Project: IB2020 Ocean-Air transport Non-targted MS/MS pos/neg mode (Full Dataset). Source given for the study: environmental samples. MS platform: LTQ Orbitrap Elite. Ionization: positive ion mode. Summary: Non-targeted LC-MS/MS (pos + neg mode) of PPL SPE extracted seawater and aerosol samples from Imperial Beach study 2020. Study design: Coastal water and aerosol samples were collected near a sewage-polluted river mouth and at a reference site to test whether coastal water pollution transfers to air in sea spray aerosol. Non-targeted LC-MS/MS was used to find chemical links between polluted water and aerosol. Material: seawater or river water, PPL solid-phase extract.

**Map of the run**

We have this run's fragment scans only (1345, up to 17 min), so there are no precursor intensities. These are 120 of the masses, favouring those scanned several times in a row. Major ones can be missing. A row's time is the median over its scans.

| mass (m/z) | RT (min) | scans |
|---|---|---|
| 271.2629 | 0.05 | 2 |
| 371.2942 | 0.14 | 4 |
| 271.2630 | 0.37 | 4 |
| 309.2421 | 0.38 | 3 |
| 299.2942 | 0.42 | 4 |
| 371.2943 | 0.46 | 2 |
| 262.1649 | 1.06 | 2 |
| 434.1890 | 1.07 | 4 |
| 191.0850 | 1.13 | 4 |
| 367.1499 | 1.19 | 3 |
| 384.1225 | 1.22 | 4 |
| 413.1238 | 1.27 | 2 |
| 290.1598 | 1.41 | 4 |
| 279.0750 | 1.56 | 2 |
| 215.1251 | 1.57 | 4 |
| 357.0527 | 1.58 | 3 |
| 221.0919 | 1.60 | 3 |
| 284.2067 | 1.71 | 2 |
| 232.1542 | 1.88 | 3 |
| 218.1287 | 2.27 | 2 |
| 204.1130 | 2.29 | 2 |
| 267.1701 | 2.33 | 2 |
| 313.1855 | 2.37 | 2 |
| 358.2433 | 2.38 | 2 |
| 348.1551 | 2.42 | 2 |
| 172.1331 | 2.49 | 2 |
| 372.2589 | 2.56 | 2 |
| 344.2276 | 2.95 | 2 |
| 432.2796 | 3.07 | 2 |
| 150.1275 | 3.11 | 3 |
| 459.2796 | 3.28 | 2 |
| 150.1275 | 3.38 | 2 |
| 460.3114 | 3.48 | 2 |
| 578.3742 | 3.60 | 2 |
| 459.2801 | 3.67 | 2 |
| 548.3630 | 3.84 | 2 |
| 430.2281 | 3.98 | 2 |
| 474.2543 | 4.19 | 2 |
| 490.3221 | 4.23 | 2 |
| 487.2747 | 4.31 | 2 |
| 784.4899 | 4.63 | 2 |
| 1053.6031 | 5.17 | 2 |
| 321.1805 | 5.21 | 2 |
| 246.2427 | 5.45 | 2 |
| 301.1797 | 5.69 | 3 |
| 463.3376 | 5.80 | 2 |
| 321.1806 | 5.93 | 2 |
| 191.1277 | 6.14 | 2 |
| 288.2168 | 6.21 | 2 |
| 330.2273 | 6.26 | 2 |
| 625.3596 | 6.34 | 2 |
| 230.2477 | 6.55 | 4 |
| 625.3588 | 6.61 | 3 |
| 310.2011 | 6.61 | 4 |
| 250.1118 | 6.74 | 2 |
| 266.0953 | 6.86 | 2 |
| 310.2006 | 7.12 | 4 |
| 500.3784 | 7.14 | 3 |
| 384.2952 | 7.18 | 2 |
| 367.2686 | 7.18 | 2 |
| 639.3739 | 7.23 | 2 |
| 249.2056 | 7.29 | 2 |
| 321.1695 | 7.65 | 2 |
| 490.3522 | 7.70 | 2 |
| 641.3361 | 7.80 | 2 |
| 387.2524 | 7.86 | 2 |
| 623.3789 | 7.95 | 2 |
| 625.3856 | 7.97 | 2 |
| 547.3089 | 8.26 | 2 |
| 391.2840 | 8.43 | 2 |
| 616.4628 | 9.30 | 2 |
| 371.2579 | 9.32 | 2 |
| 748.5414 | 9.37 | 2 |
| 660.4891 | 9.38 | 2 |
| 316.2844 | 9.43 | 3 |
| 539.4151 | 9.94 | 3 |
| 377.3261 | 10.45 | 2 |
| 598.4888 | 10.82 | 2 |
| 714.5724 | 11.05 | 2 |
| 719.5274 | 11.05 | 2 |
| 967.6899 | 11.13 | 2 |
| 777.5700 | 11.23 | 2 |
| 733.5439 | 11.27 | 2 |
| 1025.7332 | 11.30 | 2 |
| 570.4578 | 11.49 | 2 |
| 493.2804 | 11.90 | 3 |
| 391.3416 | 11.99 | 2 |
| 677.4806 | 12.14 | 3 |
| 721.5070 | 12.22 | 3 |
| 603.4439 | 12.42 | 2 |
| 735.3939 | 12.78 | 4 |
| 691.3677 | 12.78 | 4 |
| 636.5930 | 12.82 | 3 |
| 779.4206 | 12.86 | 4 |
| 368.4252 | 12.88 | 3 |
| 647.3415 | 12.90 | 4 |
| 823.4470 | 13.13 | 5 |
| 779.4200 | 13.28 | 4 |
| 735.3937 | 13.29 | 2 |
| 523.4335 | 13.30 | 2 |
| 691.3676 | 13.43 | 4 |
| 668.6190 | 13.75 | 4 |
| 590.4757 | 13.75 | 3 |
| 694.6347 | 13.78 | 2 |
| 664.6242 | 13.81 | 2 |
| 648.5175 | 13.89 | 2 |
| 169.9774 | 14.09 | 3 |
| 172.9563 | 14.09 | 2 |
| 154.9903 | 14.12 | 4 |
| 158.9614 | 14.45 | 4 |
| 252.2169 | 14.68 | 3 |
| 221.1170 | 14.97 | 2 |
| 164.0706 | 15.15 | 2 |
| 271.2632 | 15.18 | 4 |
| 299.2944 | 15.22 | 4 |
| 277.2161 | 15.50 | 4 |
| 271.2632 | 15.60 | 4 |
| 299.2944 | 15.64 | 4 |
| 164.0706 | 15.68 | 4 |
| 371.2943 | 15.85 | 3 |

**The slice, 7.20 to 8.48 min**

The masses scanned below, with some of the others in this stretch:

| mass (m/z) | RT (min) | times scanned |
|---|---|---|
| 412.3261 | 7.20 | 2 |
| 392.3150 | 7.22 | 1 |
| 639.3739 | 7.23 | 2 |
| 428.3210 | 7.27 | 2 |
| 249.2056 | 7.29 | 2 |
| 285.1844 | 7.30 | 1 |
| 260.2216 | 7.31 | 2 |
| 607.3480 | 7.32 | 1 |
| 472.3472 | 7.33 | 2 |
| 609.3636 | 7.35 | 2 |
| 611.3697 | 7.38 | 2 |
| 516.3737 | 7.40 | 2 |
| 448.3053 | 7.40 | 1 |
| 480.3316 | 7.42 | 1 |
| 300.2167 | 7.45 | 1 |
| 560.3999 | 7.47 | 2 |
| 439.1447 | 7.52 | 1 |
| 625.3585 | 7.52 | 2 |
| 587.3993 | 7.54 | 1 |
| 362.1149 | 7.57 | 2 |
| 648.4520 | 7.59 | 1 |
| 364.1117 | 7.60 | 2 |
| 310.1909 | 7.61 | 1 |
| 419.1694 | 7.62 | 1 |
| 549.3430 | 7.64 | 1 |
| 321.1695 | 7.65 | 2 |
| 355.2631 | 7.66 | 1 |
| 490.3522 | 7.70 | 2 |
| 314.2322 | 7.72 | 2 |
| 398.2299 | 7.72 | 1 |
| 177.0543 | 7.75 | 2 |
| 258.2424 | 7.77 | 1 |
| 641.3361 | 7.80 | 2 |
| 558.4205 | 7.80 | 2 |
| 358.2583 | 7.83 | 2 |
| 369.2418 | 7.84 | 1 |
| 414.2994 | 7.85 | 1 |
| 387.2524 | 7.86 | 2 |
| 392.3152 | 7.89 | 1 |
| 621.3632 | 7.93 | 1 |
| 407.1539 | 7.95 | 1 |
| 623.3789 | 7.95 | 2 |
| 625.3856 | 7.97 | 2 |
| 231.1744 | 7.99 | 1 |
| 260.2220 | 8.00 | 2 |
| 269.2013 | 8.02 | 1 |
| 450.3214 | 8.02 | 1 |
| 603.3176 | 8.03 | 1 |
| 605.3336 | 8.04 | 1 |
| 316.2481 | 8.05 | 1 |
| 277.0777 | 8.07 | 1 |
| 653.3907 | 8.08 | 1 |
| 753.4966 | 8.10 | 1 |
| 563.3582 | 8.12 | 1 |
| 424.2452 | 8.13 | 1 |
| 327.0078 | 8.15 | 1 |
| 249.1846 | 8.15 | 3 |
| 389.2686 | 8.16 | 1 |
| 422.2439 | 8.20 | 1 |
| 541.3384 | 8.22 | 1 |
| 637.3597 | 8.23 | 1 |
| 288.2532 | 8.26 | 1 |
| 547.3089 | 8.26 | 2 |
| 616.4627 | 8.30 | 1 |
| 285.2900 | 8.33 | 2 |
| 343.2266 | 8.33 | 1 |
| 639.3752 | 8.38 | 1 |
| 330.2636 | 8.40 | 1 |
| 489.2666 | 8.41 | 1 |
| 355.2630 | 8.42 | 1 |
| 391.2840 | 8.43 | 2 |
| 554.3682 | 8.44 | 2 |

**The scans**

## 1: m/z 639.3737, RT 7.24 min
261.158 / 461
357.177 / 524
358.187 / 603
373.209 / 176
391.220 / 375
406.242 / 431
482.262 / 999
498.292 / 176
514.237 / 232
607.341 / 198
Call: Ion formula probably C35H51N4O7+. This scan alone may not settle the call. (p = 0.56).
Peaks:
482.262 C27H36N3O5+ (loss of C8H15NO2)
391.220 C21H31N2O5+
373.209 C21H29N2O4+
358.187 C20H26N2O4+•
357.177 C17H27NO7+•
261.158 C15H21N2O2+

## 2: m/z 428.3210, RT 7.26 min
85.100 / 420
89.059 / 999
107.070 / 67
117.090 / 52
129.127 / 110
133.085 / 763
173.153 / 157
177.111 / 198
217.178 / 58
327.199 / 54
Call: Likely formula C20H42O8 ([M+NH4]+, ion C20H46NO8+). (p = 0.99).
Peaks:
327.199 C14H31O8+ (loss of C6H15N)
177.111 C8H17O4+
173.153 C10H21O2+
133.085 C6H13O3+
129.127 C8H17O+
117.090 C6H13O2+
107.070 C4H11O3+
89.059 C4H9O2+
85.100 C6H13+
Chance of each structure for C20H42O8 [M+NH4]+:
CCCCCCOCCOCCOCCOCCOCCOCCOCCO, p=47%
CCC(C)CCOCCOCCOCCOCCOCCOCCOCCO, p=12%
something else, p=41%

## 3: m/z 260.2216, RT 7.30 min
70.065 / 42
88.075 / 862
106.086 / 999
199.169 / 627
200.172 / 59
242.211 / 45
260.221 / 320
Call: [M+H]+ of C14H29NO3, probably N,N-bis(2-hydroxyethyl)decanamide, CCCCCCCCCC(=O)N(CCO)CCO. (p = 0.77).
Peaks:
260.221 precursor
242.211 C14H28NO2+ (loss of H2O)
199.169 C12H23O2+ (loss of C2H7NO)
106.086 C4H12NO2+ from *N(CCO)CCO
88.075 C4H10NO+ (loss of C10H20O2)
70.065 C4H8N+ (loss of C10H22O3)
Chance of each structure for C14H29NO3 [M+H]+:
N,N-bis(2-hydroxyethyl)decanamide, CCCCCCCCCC(=O)N(CCO)CCO, p=77%
something else, p=23%

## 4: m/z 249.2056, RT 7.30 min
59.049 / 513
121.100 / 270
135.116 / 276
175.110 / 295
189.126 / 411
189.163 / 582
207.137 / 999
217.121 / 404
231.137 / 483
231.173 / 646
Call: Ion formula probably C13H29O4+. This spectrum alone may not be enough to confirm it.

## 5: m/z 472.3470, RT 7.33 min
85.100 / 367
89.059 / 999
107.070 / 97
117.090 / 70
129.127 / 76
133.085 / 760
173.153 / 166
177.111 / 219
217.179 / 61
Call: Tentatively CCCCCCOCCOCCOCCOCCOCCOCCOCCOCCO (C22H46O9, [M+NH4]+). (p = 0.59).
Peaks:
217.179 C12H25O3+
177.111 C8H17O4+
173.153 C10H21O2+
133.085 C6H13O3+
129.127 C8H17O+
117.090 C6H13O2+
107.070 C4H11O3+
89.059 C4H9O2+
85.100 C6H13+
Chance of each structure for C22H46O9 [M+NH4]+:
CCCCCCOCCOCCOCCOCCOCCOCCOCCOCCO, p=59%
CCC(C)CCOCCOCCOCCOCCOCCOCCOCCOCCO, p=8%
something else, p=33%

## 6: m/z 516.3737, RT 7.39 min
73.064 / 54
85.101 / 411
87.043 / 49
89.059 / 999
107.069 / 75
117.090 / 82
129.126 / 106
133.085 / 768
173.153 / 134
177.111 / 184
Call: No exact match. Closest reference: Polidocanol, CCCCCCCCCCCCOCCOCCOCCOCCOCCOCCOCCOCCOCCO ([M+NH4]+ 600.4681), shifted by -84.0939 (-C6H12). Ion C24H54NO10+, neutral C24H50O10. Likely change: C6H12 fewer (shorter chain). The scaffold is a hypothesis.
Peaks:
177.111 C8H17O4+
173.153 C10H21O2+
133.085 C6H13O3+
129.126 C8H17O+
117.090 C6H13O2+
107.069 C4H11O3+
89.059 C4H9O2+
87.043 C4H7O2+
85.101 C6H13+
73.064 C4H9O+

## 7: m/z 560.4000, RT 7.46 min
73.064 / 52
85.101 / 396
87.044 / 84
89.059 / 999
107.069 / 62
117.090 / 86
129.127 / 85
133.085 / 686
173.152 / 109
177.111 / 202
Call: Tentatively CCCCCCOCCOCCOCCOCCOCCOCCOCCOCCOCCOCCO (C26H54O11, [M+NH4]+). (p = 0.52). Class: Organooxygen compounds.
Peaks:
177.111 C8H17O4+
173.152 C10H21O2+
133.085 C6H13O3+
129.127 C8H17O+
117.090 C6H13O2+
107.069 C4H11O3+
89.059 C4H9O2+
87.044 C4H7O2+
85.101 C6H13+
73.064 C4H9O+
Chance of each structure for C26H54O11 [M+NH4]+:
CCCCCCOCCOCCOCCOCCOCCOCCOCCOCCOCCOCCO, p=52%
CCC(C)CCOCCOCCOCCOCCOCCOCCOCCOCCOCCOCCO (in silico), p=3%
something else, p=45%

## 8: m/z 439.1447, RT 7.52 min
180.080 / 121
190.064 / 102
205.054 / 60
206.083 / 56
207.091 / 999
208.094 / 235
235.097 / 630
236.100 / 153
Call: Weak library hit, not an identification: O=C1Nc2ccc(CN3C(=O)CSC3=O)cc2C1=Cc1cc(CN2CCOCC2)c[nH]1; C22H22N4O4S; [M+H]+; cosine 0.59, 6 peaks.

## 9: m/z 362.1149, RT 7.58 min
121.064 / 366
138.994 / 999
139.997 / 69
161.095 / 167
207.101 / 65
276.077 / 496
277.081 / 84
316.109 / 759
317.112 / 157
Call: [M+H]+ of bezafibrate (C19H20ClNO4); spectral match. CC(C)(Oc1ccc(CCNC(=O)c2ccc(Cl)cc2)cc1)C(=O)O. (Benzene and substituted derivatives).
Peaks:
316.109 C18H19ClNO2+ (loss of CH2O2)
276.077 C15H15ClNO2+ from *Oc1ccc(CCNC(=O)c2ccc(Cl)cc2)cc1
207.101 C12H15O3+ from *CCc1ccc(OC(C)(C)C(=O)O)cc1
161.095 C11H13O+
138.994 C7H4ClO+ from *C(=O)c1ccc(Cl)cc1
121.064 C8H9O+

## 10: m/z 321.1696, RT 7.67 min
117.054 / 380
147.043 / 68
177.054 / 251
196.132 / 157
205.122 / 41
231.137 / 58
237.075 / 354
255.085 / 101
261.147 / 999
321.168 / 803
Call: Likely formula C18H24O5 ([M+H]+, ion C18H25O5+). (p = 0.88).
Peaks:
321.168 precursor
261.147 C16H21O3+ (loss of C2H4O2)
237.075 C12H13O5+ (loss of C6H12)
231.137 C15H19O2+ (loss of C3H6O3)
205.122 C13H17O2+ (loss of C5H8O3)
177.054 C10H9O3+ (loss of C8H16O2)
147.043 C9H7O2+ (loss of C9H18O3)
117.054 C5H9O3+

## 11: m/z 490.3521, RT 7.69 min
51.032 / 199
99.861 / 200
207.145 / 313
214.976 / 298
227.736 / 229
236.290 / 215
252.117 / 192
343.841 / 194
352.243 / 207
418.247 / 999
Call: Ion formula C29H48NO5+; adduct and structure open. This scan alone may not settle the call.

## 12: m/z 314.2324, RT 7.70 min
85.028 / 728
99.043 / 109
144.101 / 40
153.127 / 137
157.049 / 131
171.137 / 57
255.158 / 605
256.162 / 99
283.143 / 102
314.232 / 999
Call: Lipid: CAR 10:1 (C17H31NO4, [M+H]+). The chain is known only by its carbons and double bonds.
Peaks:
314.232 precursor
255.158 C14H23O4+ (loss of C3H9N)
171.137 C10H19O2+ (loss of C7H13NO2)
157.049 C7H9O4+ (loss of C10H23N)
153.127 C10H17O+ (loss of C7H15NO3)
144.101 C7H14NO2+ (loss of C10H18O2)
99.043 C5H7O2+
85.028 C4H5O2+

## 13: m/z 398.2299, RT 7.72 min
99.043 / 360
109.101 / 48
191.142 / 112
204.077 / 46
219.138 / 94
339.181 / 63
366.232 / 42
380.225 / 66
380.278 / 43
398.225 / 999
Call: Ranked ion formulas (unconfirmed): C17H37NO7P+, score 0.17. Low-mass fragments fit 109.101 C8H13+, 99.043 C5H7O2+.

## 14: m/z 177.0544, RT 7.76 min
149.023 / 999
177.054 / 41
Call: Tentatively Monoethyl phthalate, CCOC(=O)c1ccccc1C(=O)O (C10H10O4, [M+H-H2O]+). (p = 0.63).
Peaks:
177.054 precursor
149.023 C8H5O3+ (loss of C2H4)
Chance of each structure for C10H10O4 [M+H-H2O]+:
Monoethyl phthalate, CCOC(=O)c1ccccc1C(=O)O, p=63%
something else, p=37%

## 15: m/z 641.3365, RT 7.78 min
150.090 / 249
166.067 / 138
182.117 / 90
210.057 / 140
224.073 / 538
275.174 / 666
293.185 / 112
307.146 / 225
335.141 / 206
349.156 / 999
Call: Ion formula probably C34H49N4O6S+. (p = 0.66).
Peaks:
293.185 C16H25N2O3+
275.174 C16H23N2O2+
224.073 C11H14NO2S+
210.057 C10H12NO2S+
182.117 C10H16NO2+
166.067 C9H12NS+
150.090 C9H12NO+

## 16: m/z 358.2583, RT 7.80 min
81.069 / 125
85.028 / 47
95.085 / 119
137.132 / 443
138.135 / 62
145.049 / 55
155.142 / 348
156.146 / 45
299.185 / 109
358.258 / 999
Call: Ion formula C19H36NO5+; adduct and structure open. (p = 0.96).
Peaks:
358.258 precursor
299.185 C16H27O5+ (loss of C3H9N)
155.142 C10H19O+
145.049 C6H9O4+
137.132 C10H17+
95.085 C7H11+
85.028 C4H5O2+
81.069 C6H9+

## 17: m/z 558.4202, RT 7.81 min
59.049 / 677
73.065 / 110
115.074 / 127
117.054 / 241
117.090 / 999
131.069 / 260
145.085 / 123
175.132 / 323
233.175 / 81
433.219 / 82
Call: C27H56O10, seen as [M+NH4]+; assigned to PPG (9), CC(O)COC(C)COC(C)COC(C)COC(C)COC(C)COC(C)COC(C)COC(C)CO. (p = 0.91).
Peaks:
233.175 C12H25O4+
175.132 C9H19O3+
145.085 C7H13O3+
131.069 C6H11O3+
117.090 C6H13O2+
117.054 C5H9O3+
115.074 C6H11O2+
73.065 C4H9O+
59.049 C3H7O+
Chance of each structure for C27H56O10 [M+NH4]+:
PPG (9), CC(O)COC(C)COC(C)COC(C)COC(C)COC(C)COC(C)COC(C)COC(C)CO, p=91%
something else, p=9%

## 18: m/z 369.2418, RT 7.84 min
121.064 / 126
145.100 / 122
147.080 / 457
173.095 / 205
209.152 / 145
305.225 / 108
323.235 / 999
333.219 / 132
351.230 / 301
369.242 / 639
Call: Ion formula C24H33O3+; adduct and structure open. (p = 1.00). Class: Steroids and steroid derivatives.
Peaks:
369.242 precursor
351.230 C24H31O2+ (loss of H2O)
333.219 C24H29O+ (loss of 2 H2O)
323.235 C23H31O+ (loss of CH2O2)
305.225 C23H29+ (loss of CH2O2 + H2O)
209.152 C13H21O2+ (loss of C11H12O)
173.095 C12H13O+ (loss of C12H20O2)
147.080 C10H11O+
145.100 C11H13+
121.064 C8H9O+

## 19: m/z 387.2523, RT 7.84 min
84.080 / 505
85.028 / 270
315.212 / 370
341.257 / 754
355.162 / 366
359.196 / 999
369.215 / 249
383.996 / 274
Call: Low-mass fragments fit 85.028 C4H5O2+, 84.080 C5H10N+. Commonly read as 84.080 (lysine or pipecolate immonium), though other structures fit.

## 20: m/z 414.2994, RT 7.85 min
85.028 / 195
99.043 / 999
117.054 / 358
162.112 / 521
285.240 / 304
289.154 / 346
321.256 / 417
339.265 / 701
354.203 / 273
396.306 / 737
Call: Ion formula C26H40NO3+; adduct and structure open. This scan alone may not settle the call.

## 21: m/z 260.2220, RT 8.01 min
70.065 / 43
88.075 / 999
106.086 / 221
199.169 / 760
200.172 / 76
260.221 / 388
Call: Likely formula C14H29NO3 ([M+H]+, ion C14H30NO3+). (p = 1.00). Class: Fatty Acyls.
Peaks:
260.221 precursor
199.169 C12H23O2+ (loss of C2H7NO)
106.086 C4H12NO2+ (loss of C10H18O)
88.075 C4H10NO+ (loss of C10H20O2)
70.065 C4H8N+ (loss of C10H22O3)

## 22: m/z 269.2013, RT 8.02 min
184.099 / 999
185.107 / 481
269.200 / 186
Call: C18H24N2, seen as [M+H]+; assigned to 6PPD, CC(C)CC(C)Nc1ccc(Nc2ccccc2)cc1. (p = 0.97). Class: Organonitrogen compounds.
Peaks:
269.200 precursor
185.107 C12H13N2+ (loss of C6H12)
184.099 C12H12N2+•
Chance of each structure for C18H24N2 [M+H]+:
6PPD, CC(C)CC(C)Nc1ccc(Nc2ccccc2)cc1, p=97%
something else, p=3%

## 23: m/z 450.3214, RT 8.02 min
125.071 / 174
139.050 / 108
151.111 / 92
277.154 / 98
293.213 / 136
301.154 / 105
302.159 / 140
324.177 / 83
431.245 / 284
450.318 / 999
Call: Ion formula C26H44NO5+; adduct and structure open. This scan alone may not settle the call.

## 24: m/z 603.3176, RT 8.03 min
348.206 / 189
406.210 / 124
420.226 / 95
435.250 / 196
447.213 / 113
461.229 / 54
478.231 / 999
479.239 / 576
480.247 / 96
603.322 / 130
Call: Ion formula C34H43N4O6+; adduct and structure open. (p = 0.97). Class: Tetrapyrroles and derivatives.
Peaks:
603.322 precursor
480.247 C27H34N3O5+ (loss of C7H9NO)
479.239 C27H33N3O5+•
478.231 C27H32N3O5+ (loss of C7H11NO)
461.229 C29H33O5+ (loss of C5H10N4O)
420.226 C25H30N3O3+ (loss of C9H13NO3)
406.210 C24H28N3O3+ (loss of C10H15NO3)
348.206 C22H26N3O+

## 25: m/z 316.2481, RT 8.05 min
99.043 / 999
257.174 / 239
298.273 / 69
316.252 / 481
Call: Ion formula C17H34NO4+; adduct and structure open. (p = 1.00).
Peaks:
257.174 C14H25O4+ (loss of C3H9N)
99.043 C5H7O2+

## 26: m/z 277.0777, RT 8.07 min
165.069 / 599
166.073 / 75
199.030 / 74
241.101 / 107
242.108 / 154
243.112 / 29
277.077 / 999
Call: Ion formula C19H14Cl+; adduct and structure open. (p = 0.97). Class: Triphenyl compounds.
Peaks:
277.077 precursor
242.108 C19H14+•
241.101 C19H13+ (loss of HCl)
199.030 C13H8Cl+ (loss of C6H6)
165.069 C13H9+ (loss of C6H5Cl)

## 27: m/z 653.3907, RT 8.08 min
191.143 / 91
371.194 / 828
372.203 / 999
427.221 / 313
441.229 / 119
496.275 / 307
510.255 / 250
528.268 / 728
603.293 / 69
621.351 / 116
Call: Ion formula probably C36H53N4O7+. This scan alone may not settle the call. (p = 0.78).
Peaks:
528.268 C28H38N3O7+ (loss of C8H15N)
427.221 C24H31N2O5+
372.203 C21H28N2O4+•
371.194 C21H27N2O4+
191.143 C13H19O+

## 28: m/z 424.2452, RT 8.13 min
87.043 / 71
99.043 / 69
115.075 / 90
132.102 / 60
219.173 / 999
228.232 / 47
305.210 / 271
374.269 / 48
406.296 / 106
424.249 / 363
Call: Ranked ion formulas (unconfirmed): C19H39NO7P+, score 0.40. Low-mass fragments fit 132.102 C6H14NO2+, 115.075 C6H11O2+, 99.043 C5H7O2+, 87.043 C4H7O2+.

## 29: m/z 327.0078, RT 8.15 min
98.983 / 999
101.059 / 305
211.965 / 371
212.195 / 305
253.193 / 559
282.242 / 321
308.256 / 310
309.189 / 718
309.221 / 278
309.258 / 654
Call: Ion formula probably C9H19Cl3O4P+.

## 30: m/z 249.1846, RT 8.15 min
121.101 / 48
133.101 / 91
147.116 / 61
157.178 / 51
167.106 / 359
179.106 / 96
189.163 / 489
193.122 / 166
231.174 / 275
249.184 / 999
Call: Ion formula C16H25O2+; adduct and structure open. (p = 1.00).
Peaks:
249.184 precursor
231.174 C16H23O+ (loss of H2O)
193.122 C12H17O2+ (loss of C4H8)
189.163 C14H21+ (loss of C2H4O2)
179.106 C11H15O2+ (loss of C5H10)
167.106 C10H15O2+ (loss of C6H10)
147.116 C11H15+ (loss of C5H10O2)
133.101 C10H13+ (loss of C6H12O2)
121.101 C9H13+ (loss of C7H12O2)

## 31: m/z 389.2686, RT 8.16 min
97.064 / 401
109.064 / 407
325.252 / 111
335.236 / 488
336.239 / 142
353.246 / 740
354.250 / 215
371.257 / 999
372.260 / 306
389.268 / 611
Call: [M+H]+ of C24H36O4; a weak lead is 12beta-Hydroxy-3-oxochol-4-en-24-oic Acid, CC(CCC(=O)O)C1CCC2C3CCC4=CC(=O)CCC4(C)C3CC(O)C12C or something close to it. (p = 0.51). Class: Steroids and steroid derivatives.
Peaks:
389.268 precursor
371.257 C24H35O3+ (loss of H2O)
353.246 C24H33O2+ (loss of 2 H2O)
335.236 C24H31O+ (loss of 3 H2O)
325.252 C23H33O+ (loss of CH2O2 + H2O)
109.064 C7H9O+
97.064 C6H9O+
Chance of each structure for C24H36O4 [M+H]+:
12beta-Hydroxy-3-oxochol-4-en-24-oic Acid, CC(CCC(=O)O)C1CCC2C3CCC4=CC(=O)CCC4(C)C3CC(O)C12C, p=34%
6beta-Hydroxy-3-oxochol-4-en-24-oic Acid, CC(CCC(=O)O)C1CCC2C3CC(O)C4=CC(=O)CCC4(C)C3CCC12C, p=5%
something else, p=61%

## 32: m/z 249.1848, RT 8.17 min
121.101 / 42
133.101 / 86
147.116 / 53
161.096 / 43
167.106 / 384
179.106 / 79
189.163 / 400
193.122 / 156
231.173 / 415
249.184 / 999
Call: Likely formula C16H24O2 ([M+H]+, ion C16H25O2+). (p = 0.91).
Peaks:
249.184 precursor
231.173 C16H23O+ (loss of H2O)
193.122 C12H17O2+ (loss of C4H8)
189.163 C14H21+ (loss of C2H4O2)
179.106 C11H15O2+ (loss of C5H10)
167.106 C10H15O2+ (loss of C6H10)
161.096 C11H13O+ (loss of C5H12O)
147.116 C11H15+ (loss of C5H10O2)
133.101 C10H13+ (loss of C6H12O2)
121.101 C9H13+ (loss of C7H12O2)

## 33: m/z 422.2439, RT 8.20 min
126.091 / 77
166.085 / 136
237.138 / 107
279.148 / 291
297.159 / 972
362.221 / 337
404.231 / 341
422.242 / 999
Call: Ion formula C25H32N3O3+; adduct and structure open. (p = 0.96).
Peaks:
422.242 precursor
404.231 C25H30N3O2+ (loss of H2O)
362.221 C23H28N3O+ (loss of C2H4O2)
297.159 C18H21N2O2+ (loss of C7H11NO)
279.148 C18H19N2O+ (loss of C7H13NO2)
237.138 C16H17N2+ (loss of C9H15NO3)
166.085 C9H12NO2+
126.091 C7H12NO+

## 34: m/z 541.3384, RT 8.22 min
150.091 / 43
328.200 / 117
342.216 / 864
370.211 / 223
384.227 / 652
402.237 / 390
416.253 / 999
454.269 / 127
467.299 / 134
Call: Likely formula C30H44N4O5 ([M+H]+, ion C30H45N4O5+). (p = 0.90).
Peaks:
467.299 C27H39N4O3+ (loss of C3H6O2)
454.269 C26H36N3O4+ (loss of C4H9NO)
416.253 C23H34N3O4+ (loss of C7H11NO)
402.237 C22H32N3O4+ (loss of C8H13NO)
384.227 C22H30N3O3+ (loss of C8H15NO2)
370.211 C21H28N3O3+ (loss of C9H17NO2)
342.216 C20H28N3O2+ (loss of C10H17NO3)
328.200 C19H26N3O2+
150.091 C9H12NO+

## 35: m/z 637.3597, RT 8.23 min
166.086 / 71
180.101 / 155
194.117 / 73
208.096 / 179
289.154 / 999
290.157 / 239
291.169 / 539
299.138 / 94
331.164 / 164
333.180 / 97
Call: Ion formula probably C35H49N4O7+. (p = 0.72).
Peaks:
333.180 C18H25N2O4+
331.164 C18H23N2O4+
299.138 C17H19N2O3+
291.169 C16H23N2O3+
289.154 C16H21N2O3+
208.096 C11H14NO3+
194.117 C11H16NO2+
180.101 C10H14NO2+
166.086 C9H12NO2+

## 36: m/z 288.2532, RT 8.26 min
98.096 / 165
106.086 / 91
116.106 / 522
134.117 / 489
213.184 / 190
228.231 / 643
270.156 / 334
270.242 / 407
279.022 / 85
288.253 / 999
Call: [M+H]+ of C16H33NO3; a weak lead is N,N-bis(2-hydroxypropyl)decanamide, CCCCCCCCCC(=O)N(CC(C)O)CC(C)O or something close to it. (p = 0.50). Class: Fatty Acyls.
Peaks:
288.253 precursor
270.242 C16H32NO2+ (loss of H2O)
228.231 C14H30NO+ (loss of C2H4O2)
213.184 C13H25O2+ (loss of C3H9NO)
134.117 C6H16NO2+ (loss of C10H18O)
116.106 C6H14NO+ (loss of C10H20O2)
106.086 C4H12NO2+ (loss of C12H22O)
98.096 C6H12N+ (loss of C10H22O3)
Chance of each structure for C16H33NO3 [M+H]+:
N,N-bis(2-hydroxypropyl)decanamide, CCCCCCCCCC(=O)N(CC(C)O)CC(C)O, p=26%
something else, p=74%

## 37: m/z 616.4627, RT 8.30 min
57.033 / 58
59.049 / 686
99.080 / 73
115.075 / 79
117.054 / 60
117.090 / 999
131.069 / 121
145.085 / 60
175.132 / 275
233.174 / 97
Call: [M+NH4]+ of C30H62O11, probably PPG (10), CC(O)COC(C)COC(C)COC(C)COC(C)COC(C)COC(C)COC(C)COC(C)COC(C)CO. (p = 0.79). Class: Organooxygen compounds.
Peaks:
233.174 C12H25O4+
175.132 C9H19O3+
145.085 C7H13O3+
131.069 C6H11O3+
117.090 C6H13O2+
117.054 C5H9O3+
115.075 C6H11O2+
99.080 C6H11O+
59.049 C3H7O+
57.033 C3H5O+
Chance of each structure for C30H62O11 [M+NH4]+:
PPG (10), CC(O)COC(C)COC(C)COC(C)COC(C)COC(C)COC(C)COC(C)COC(C)COC(C)CO, p=79%
CC(O)COC(C)COC(C)COC(C)COC(C)COCC(C)OCC(C)OCC(C)OCC(C)OCC(C)O, p=6%
something else, p=15%

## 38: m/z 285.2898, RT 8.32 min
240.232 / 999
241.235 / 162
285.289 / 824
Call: Likely formula C17H36N2O ([M+H]+, ion C17H37N2O+). (p = 0.85).
Peaks:
285.289 precursor
240.232 C15H30NO+ (loss of C2H7N)
Chance of each structure for C17H36N2O [M+H]+:
N-[3-(Dimethylamino)propyl]dodecanamide, CCCCCCCCCCCC(=O)NCCCN(C)C, p=28%
N-[2-(dimethylamino)ethyl]tridecanamide, CCCCCCCCCCCCC(=O)NCCN(C)C, p=6%
N-[3-(ethylamino)propyl]dodecanamide, CCCCCCCCCCCC(=O)NCCCNCC, p=4%
something else, p=62%

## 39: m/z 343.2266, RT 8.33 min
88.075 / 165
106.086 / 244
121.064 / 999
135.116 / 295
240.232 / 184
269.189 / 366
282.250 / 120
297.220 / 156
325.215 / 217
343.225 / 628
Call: Ion formula C22H31O3+; adduct and structure open. (p = 1.00). Class: Steroids and steroid derivatives.
Peaks:
343.225 precursor
325.215 C22H29O2+ (loss of H2O)
297.220 C21H29O+ (loss of CH2O2)
269.189 C19H25O+ (loss of C3H6O2)
135.116 C10H15+
121.064 C8H9O+

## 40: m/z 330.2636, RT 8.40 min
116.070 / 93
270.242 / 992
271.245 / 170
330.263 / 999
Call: Ion formula C18H36NO4+; adduct and structure open. (p = 1.00).
Peaks:
330.263 precursor
270.242 C16H32NO2+ (loss of C2H4O2)
116.070 C5H10NO2+

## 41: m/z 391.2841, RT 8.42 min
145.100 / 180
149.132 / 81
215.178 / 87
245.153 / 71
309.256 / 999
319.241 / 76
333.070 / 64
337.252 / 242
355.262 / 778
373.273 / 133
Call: Level 3: C24H38O4 | [M+H]+ | 12-Ketolithocholic acid or isomer | CC(CCC(=O)O)C1CCC2C3CCC4CC(O)CCC4(C)C3CC(=O)C12C. Compound class: Steroids and steroid derivatives.
Peaks:
355.262 C24H35O2+ (loss of 2 H2O)
337.252 C24H33O+ (loss of 3 H2O)
319.241 C24H31+
309.256 C23H33+
245.153 C16H21O2+ (loss of C8H18O2)
215.178 C16H23+ (loss of C8H16O4)
149.132 C11H17+
145.100 C11H13+

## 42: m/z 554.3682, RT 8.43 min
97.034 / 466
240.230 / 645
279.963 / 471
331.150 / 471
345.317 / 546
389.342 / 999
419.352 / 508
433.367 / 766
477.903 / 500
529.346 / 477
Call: Ion formula probably C30H52NO8+. This scan alone may not settle the call.

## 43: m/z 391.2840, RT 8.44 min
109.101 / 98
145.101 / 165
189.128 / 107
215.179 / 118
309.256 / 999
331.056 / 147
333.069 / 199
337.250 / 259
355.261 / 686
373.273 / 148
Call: Likely formula C24H38O4 ([M+H]+, ion C24H39O4+). (p = 0.94). Class: Steroids and steroid derivatives.
Peaks:
355.261 C24H35O2+ (loss of 2 H2O)
337.250 C24H33O+ (loss of 3 H2O)
309.256 C23H33+
215.179 C16H23+ (loss of C8H16O4)
145.101 C11H13+
109.101 C8H13+
Chance of each structure for C24H38O4 [M+H]+:
12-Ketolithocholic acid, CC(CCC(=O)O)C1CCC2C3CCC4CC(O)CCC4(C)C3CC(=O)C12C, p=14%
7beta-Hydroxy-12-oxo-5beta-cholan-24-oic Acid, CC(CCC(=O)O)C1CCC2C3C(O)CC4CCCCC4(C)C3CC(=O)C12C, p=5%
CC(CC(O)C(=O)O)C1CCC2C3CCC4CCCCC4(C)C3CC(=O)C12C, p=3%
something else, p=78%

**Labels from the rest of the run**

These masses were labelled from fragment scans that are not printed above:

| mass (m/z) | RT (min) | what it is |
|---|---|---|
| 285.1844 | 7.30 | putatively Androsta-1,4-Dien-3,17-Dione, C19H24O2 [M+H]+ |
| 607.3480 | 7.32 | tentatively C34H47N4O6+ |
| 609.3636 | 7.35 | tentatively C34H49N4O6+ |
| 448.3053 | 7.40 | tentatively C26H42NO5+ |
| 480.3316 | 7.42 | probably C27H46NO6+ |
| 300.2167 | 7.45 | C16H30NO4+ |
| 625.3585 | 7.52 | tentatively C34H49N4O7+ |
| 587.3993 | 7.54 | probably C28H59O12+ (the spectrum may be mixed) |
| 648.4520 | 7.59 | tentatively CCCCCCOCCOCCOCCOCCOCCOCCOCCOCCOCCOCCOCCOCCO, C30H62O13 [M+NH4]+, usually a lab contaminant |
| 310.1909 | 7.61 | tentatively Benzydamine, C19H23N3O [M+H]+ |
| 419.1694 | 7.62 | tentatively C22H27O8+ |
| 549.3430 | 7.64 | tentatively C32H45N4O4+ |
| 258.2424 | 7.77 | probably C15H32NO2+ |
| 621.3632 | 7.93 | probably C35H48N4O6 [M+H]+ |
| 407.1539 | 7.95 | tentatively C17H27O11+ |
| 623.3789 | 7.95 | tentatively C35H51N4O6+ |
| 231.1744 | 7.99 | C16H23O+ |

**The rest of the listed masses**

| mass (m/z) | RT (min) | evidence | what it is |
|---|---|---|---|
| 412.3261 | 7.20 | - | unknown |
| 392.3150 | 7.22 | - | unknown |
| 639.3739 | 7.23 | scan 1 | tentatively C35H51N4O7+ |
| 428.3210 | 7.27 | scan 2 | probably C20H42O8 [M+NH4]+, in a PEG-type series, so probably a contaminant |
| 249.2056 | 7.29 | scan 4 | tentatively C13H29O4+ |
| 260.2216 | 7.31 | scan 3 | likely N,N-bis(2-hydroxyethyl)decanamide, C14H29NO3 [M+H]+, usually a lab contaminant |
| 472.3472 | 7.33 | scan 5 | tentatively CCCCCCOCCOCCOCCOCCOCCOCCOCCOCCO, C22H46O9 [M+NH4]+, usually a lab contaminant |
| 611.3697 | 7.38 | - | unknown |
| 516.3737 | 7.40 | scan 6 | probably C24H50O10 [M+NH4]+, in a PEG-type series, so probably a contaminant |
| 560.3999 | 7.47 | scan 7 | tentatively CCCCCCOCCOCCOCCOCCOCCOCCOCCOCCOCCOCCO, C26H54O11 [M+NH4]+, usually a lab contaminant |
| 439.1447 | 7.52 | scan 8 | unknown |
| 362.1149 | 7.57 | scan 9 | putatively bezafibrate, C19H20ClNO4 [M+H]+ |
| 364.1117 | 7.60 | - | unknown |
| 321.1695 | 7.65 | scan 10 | probably C18H24O5 [M+H]+ |
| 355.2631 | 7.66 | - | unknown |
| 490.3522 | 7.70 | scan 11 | probably C29H48NO5+ |
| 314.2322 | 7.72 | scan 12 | CAR 10:1, C17H31NO4 [M+H]+ |
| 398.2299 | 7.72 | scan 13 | unknown |
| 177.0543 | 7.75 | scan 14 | tentatively Monoethyl phthalate, C10H10O4 [M+H-H2O]+, usually a lab contaminant |
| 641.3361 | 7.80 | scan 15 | tentatively C34H49N4O6S+ |
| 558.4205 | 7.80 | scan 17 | PPG (9), C27H56O10 [M+NH4]+, usually a lab contaminant |
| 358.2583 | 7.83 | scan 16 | C19H36NO5+ |
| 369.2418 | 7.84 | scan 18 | C24H33O3+ |
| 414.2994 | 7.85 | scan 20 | probably C26H40NO3+ |
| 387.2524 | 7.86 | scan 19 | unknown |
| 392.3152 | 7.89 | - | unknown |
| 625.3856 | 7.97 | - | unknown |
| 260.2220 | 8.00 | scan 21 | probably C14H29NO3 [M+H]+ |
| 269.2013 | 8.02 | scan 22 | 6PPD, C18H24N2 [M+H]+, usually a lab contaminant |
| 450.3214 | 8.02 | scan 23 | probably C26H44NO5+ |
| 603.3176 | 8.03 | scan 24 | C34H43N4O6+ |
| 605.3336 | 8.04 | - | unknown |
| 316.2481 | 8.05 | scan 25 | C17H34NO4+ |
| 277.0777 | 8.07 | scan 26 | C19H14Cl+ |
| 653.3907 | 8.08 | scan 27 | tentatively C36H53N4O7+ |
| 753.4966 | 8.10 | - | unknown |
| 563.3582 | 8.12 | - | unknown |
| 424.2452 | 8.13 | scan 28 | unknown |
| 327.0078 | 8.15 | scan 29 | tentatively C9H19Cl3O4P+ |
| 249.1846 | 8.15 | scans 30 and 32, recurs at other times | probably C16H24O2 [M+H]+ (perhaps background, or a peak's tail) |
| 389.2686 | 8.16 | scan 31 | tentatively 12beta-Hydroxy-3-oxochol-4-en-24-oic Acid or an isomer, C24H36O4 [M+H]+ |
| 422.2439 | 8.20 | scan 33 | C25H32N3O3+ |
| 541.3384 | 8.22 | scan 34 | probably C30H44N4O5 [M+H]+ |
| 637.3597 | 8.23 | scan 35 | tentatively C35H49N4O7+ |
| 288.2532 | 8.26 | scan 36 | tentatively N,N-bis(2-hydroxypropyl)decanamide or an isomer, C16H33NO3 [M+H]+, usually a lab contaminant |
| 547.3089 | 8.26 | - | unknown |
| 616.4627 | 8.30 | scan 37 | likely PPG (10), C30H62O11 [M+NH4]+, usually a lab contaminant |
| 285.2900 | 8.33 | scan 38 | probably C17H36N2O [M+H]+ |
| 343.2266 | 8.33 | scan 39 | C22H31O3+ |
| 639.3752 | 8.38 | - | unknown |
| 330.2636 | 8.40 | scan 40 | C18H36NO4+ |
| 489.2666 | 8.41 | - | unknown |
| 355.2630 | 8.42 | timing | probably [M+H-2H2O]+ of the molecule that gives 391.2840 (tentatively 12-Ketolithocholic acid or an isomer) |
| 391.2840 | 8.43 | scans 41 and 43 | tentatively 12-Ketolithocholic acid or an isomer, C24H38O4 [M+H]+ |
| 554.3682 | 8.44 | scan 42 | tentatively C30H52NO8+ |

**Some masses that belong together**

- At 8.43 min, 2 masses probably come from one molecule, tentatively 12-Ketolithocholic acid or an isomer (C24H38O4): 391.2840 [M+H]+ and 355.2630 [M+H-2H2O]+.